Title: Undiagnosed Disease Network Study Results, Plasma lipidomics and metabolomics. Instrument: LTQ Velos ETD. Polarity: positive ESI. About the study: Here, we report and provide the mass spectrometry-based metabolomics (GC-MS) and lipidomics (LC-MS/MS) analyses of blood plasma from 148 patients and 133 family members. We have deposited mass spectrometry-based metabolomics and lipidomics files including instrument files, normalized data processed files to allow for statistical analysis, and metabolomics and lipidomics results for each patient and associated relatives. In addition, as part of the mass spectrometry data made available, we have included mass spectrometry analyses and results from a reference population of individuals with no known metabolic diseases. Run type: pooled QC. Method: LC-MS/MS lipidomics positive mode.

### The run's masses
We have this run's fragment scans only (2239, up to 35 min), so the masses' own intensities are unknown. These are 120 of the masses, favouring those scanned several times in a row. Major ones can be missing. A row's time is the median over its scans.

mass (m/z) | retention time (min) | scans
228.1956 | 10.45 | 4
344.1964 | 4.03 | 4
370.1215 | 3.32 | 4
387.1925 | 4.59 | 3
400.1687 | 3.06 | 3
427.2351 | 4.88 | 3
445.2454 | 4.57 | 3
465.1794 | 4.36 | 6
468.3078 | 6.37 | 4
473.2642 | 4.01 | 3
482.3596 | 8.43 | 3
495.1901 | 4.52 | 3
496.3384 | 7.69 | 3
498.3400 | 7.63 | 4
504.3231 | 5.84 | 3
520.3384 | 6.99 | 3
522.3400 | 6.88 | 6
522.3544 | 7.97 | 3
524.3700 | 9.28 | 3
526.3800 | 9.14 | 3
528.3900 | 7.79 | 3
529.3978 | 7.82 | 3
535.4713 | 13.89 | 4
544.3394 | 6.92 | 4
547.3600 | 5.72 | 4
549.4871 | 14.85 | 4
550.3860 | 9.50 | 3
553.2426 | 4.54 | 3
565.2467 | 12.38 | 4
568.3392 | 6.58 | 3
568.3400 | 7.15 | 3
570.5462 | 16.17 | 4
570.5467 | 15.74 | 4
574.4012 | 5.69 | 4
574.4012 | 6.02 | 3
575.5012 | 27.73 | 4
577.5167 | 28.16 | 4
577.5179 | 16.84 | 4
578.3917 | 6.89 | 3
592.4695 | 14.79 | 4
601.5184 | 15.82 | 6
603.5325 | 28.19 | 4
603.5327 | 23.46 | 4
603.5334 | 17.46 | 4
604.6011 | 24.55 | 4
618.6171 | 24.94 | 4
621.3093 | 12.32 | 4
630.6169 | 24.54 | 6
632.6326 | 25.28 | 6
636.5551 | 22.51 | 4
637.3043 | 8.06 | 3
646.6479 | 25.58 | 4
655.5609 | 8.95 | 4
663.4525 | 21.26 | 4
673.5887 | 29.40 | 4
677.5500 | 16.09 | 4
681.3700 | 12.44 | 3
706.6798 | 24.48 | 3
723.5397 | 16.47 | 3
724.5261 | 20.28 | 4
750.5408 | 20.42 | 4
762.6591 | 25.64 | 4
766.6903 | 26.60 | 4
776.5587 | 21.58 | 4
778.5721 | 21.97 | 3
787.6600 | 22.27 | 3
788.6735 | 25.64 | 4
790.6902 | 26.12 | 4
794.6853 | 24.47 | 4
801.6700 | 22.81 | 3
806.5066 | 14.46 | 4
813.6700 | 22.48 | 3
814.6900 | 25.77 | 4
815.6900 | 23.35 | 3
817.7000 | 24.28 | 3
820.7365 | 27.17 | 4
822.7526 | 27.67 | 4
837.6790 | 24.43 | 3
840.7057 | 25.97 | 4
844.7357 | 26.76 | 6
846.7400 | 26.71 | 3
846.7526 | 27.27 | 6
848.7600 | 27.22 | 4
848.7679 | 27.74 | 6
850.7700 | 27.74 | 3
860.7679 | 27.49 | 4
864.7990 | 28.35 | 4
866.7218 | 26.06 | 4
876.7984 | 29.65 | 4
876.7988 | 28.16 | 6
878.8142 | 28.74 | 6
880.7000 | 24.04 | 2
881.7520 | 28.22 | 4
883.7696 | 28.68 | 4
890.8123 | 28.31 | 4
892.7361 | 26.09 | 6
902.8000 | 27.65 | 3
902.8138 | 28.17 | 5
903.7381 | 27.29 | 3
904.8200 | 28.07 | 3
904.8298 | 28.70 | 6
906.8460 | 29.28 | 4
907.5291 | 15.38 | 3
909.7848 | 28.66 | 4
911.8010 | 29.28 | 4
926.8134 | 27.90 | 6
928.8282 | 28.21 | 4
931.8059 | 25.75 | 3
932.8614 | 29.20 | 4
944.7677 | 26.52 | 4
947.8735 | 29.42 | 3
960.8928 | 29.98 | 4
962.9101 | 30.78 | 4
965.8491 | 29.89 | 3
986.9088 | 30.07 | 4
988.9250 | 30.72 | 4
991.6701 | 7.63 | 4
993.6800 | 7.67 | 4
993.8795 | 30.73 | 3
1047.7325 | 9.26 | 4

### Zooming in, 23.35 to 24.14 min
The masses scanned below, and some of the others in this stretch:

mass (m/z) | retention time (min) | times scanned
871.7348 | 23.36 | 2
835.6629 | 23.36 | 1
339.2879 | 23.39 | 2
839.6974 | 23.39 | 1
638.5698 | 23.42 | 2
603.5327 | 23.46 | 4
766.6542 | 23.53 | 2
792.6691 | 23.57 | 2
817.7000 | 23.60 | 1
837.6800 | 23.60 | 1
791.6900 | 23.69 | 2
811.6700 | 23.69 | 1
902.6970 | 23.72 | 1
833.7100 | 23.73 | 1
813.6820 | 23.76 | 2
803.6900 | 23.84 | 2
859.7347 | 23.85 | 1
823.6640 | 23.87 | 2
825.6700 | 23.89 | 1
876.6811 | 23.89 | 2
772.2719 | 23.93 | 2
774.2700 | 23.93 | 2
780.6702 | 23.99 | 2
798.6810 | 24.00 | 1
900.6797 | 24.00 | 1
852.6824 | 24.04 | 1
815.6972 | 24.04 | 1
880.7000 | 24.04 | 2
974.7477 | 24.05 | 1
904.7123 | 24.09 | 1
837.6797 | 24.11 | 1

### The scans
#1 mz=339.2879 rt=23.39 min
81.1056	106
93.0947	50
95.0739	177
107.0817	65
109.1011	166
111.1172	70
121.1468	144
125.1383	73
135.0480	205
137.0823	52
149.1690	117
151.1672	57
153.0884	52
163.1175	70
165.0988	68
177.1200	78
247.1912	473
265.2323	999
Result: The ion is C21H39O3+. A better scan would help confirm this. Some main peaks are unassigned, so the spectrum may be mixed.

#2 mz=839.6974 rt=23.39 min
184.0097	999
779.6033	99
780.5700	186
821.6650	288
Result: Tentative composition C49H96N2O6P+. A better scan would help confirm this.

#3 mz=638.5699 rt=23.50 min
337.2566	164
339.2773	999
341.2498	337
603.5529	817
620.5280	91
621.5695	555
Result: Tentative composition C39H76NO5+. (p = 0.87) Class: Glycerolipids.

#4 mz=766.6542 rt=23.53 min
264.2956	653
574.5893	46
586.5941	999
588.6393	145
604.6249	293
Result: The ion is C46H88NO7+. A better scan would help confirm this.

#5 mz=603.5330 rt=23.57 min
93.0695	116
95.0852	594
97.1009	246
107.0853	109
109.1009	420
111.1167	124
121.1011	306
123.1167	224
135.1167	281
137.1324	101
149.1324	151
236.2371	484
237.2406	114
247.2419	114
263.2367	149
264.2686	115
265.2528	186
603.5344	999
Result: Ion C39H71O4+, likely [M+H-H2O]+ of C39H72O5; structure open. (p = 0.87). Class: Glycerolipids.
Peak formulas, by exact mass:
- 603.5344 precursor
- 265.2528 C18H33O+
- 263.2367 C18H31O+
- 247.2419 C18H31+
- 149.1324 C11H17+
- 137.1324 C10H17+
- 135.1167 C10H15+
- 123.1167 C9H15+
- 121.1011 C9H13+
- 111.1167 C8H15+
- 109.1009 C8H13+
- 107.0853 C8H11+
- 97.1009 C7H13+
- 95.0852 C7H11+
- 93.0695 C7H9+

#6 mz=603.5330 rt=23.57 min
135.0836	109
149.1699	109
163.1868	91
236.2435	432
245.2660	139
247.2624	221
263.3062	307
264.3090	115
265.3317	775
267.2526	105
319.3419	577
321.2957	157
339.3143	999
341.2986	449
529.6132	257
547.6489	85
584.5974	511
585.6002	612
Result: Tentative composition C39H71O4+. Some main peaks are unassigned, so the spectrum may be mixed.

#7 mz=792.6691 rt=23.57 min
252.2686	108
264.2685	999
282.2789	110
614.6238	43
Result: Probably HexCer 42:2;O2, C48H91NO8, as [M+H-H2O]+. (p = 0.82).
Peak formulas, by exact mass:
- 614.6238 C42H80NO+
- 282.2789 C18H36NO+
- 264.2685 C18H34N+
- 252.2686 C17H34N+

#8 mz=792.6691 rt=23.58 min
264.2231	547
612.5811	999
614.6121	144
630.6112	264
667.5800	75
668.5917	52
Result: Probably HexCer 42:2;O2, C48H91NO8, as [M+H-H2O]+. A better scan would help confirm this. (p = 0.76).
Peak formulas, by exact mass:
- 630.6112 C46H78+•
- 612.5811 C42H76O2+•

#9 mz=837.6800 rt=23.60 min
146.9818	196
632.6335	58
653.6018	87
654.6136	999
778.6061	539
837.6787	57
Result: Probably SM 42:1;O2, C47H95N2O6P, as [M+Na]+. (p = 0.87).
Peak formulas, by exact mass:
- 837.6787 precursor
- 778.6061 C44H86NNaO6P+ loss of C3H9N
- 654.6136 C42H81NNaO2+
- 146.9818 C2H5NaO4P+

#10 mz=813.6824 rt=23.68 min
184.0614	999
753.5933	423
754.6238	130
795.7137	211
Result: Ion C47H94N2O6P+, likely [M+H]+ of C47H93N2O6P; structure open. A better scan would help confirm this. (p = 0.75)

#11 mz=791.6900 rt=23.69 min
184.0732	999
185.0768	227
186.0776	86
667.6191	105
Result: Tentatively the lipid SM 40:0;O2 (C45H93N2O6P, [M+H]+). What was isolated is the M+2 isotope of that ion. (p = 0.56)

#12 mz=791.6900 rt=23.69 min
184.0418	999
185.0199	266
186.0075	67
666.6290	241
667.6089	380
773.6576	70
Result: Tentative composition C45H94N2O6P+. What was isolated is the M+2 isotope of that ion.

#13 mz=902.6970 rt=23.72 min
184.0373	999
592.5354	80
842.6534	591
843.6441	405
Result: Probably PC O-46:7, C54H96NO7P, as [M+H]+. A better scan would help confirm this. (p = 0.71).
Peak formulas, by exact mass:
- 842.6534 C52H91O6P+•
- 184.0373 C4H11NO5P+

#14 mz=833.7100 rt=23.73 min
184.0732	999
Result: Tentatively the lipid SM 42:0;O3 (C47H97N2O7P, [M+H]+). (p = 0.58).
Peak formulas, by exact mass:
- 184.0732 C5H15NO4P+

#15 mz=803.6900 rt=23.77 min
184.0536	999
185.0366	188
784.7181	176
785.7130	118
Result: Tentative composition C46H94N2O6P+. What was isolated is the M+2 isotope of that ion.

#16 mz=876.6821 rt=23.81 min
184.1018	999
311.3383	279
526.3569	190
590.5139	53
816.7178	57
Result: Tentative composition C52H95NO7P+. A better scan would help confirm this. (p = 0.79).
Peak formulas, by exact mass:
- 590.5139 C37H68NO4+

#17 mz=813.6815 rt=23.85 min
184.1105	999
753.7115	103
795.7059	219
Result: [M+H]+ of SM 42:2;O2, C47H93N2O6P. A better scan would help confirm this. (p = 0.91).
Peak formulas, by exact mass:
- 184.1105 C6H19NO3P+

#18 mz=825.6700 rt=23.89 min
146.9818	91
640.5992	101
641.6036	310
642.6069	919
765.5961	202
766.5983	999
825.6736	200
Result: Probably SM 41:1;O2, C46H93N2O6P, as [M+Na]+. What was isolated is the M+2 isotope of that ion. (p = 0.74)

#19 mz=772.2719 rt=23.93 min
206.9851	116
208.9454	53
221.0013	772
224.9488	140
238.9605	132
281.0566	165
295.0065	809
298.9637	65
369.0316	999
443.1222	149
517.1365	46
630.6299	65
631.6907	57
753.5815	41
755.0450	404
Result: Reads as siloxane background ion. A better scan would help confirm this. (p = 0.93)

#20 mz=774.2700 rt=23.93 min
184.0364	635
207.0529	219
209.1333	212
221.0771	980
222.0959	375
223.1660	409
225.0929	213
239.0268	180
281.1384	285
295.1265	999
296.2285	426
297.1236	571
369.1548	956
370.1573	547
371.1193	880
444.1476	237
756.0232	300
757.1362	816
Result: Reads as siloxane background ion. A better scan would help confirm this. (p = 0.93)

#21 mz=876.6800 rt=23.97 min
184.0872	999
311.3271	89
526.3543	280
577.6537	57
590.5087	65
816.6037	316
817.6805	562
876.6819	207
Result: Tentative composition C52H95NO7P+. A better scan would help confirm this. (p = 0.76).
Peak formulas, by exact mass:
- 876.6819 precursor
- 817.6805 C51H94O5P+ loss of CHNO2
- 816.6037 C49H85O7P+•
- 184.0872 C13H12O+•

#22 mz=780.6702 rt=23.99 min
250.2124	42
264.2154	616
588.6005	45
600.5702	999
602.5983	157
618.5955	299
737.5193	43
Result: Ion C47H90NO7+, likely [M+H-H2O]+ of C47H91NO8; structure open. A better scan would help confirm this. (p = 0.92).
Peak formulas, by exact mass:
- 618.5955 C44H76N+
- 600.5702 C40H74NO2+

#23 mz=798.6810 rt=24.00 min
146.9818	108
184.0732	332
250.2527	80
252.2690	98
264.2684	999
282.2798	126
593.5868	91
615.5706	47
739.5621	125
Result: [M+H]+ of HexCer 18:1;O2/23:0, C47H91NO8 (rule-based lipid annotation). Double-bond positions are not determined.
Peak formulas, by exact mass:
- 593.5868 C39H77O3+
- 282.2798 C18H36NO+
- 264.2684 C18H34N+
- 252.2690 C17H34N+
- 250.2527 C17H32N+

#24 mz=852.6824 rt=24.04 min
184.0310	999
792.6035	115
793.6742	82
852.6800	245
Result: Probably PC O-42:4, C50H94NO7P, as [M+H]+. A better scan would help confirm this. (p = 0.82).
Peak formulas, by exact mass:
- 852.6800 precursor
- 792.6035 C47H85O7P+•

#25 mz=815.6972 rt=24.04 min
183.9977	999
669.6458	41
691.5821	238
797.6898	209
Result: Tentative composition C47H96N2O6P+. A better scan would help confirm this. Some main peaks are unassigned, so the spectrum may be mixed.

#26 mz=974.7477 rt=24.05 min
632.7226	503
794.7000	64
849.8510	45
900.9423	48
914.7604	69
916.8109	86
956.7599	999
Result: Tentative composition C54H104NO13+. A better scan would help confirm this. Some main peaks are unassigned, so the spectrum may be mixed.

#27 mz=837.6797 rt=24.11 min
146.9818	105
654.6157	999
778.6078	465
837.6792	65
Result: Probably SM 42:1;O2, C47H95N2O6P, as [M+Na]+. (p = 0.83).
Peak formulas, by exact mass:
- 837.6792 precursor
- 778.6078 C44H86NNaO6P+ loss of C3H9N
- 146.9818 C2H5NaO4P+

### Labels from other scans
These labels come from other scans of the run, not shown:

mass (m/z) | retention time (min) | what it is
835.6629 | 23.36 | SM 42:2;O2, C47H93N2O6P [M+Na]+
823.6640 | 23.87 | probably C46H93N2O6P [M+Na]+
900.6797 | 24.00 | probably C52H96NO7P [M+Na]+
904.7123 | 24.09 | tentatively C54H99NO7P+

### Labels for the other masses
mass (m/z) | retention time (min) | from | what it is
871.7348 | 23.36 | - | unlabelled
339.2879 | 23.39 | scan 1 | probably C21H39O3+ (the spectrum may be mixed)
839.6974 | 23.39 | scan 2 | tentatively C49H96N2O6P+
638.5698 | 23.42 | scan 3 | tentatively C39H76NO5+
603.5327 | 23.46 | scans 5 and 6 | probably C39H72O5 [M+H-H2O]+
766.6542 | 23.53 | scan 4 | probably C46H88NO7+
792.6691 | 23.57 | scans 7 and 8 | likely HexCer 42:2;O2, C48H91NO8 [M+H-H2O]+
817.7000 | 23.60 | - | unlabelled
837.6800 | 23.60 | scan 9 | likely SM 42:1;O2, C47H95N2O6P [M+Na]+
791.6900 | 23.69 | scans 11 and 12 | perhaps an isotope peak of C45H94N2O6P+
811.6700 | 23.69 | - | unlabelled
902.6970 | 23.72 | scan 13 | likely PC O-46:7, C54H96NO7P [M+H]+
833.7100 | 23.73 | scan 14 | tentatively SM 42:0;O3, C47H97N2O7P [M+H]+
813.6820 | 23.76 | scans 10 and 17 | likely SM 42:2;O2, C47H93N2O6P [M+H]+
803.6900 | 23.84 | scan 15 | perhaps an isotope peak of C46H94N2O6P+
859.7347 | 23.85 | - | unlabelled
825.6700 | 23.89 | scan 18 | perhaps an isotope peak of C46H93N2NaO6P+
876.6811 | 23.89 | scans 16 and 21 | tentatively C52H95NO7P+
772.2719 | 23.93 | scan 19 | probably a siloxane background ion
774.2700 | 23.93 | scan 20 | probably a siloxane background ion
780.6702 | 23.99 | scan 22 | probably C47H91NO8 [M+H-H2O]+
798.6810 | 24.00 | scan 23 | HexCer 18:1;O2/23:0, C47H91NO8 [M+H]+
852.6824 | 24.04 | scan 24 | likely PC O-42:4, C50H94NO7P [M+H]+
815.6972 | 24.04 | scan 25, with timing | probably [M+H]+ of the molecule that gives 837.6797 (likely SM 42:1;O2)
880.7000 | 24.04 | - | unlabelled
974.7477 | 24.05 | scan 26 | tentatively C54H104NO13+ (the spectrum may be mixed)
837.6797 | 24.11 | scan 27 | likely SM 42:1;O2, C47H95N2O6P [M+Na]+

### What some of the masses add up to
- At 24.11 min, 2 masses probably come from one molecule, likely SM 42:1;O2 (C47H95N2O6P): 837.6797 [M+Na]+ and 815.6972 [M+H]+.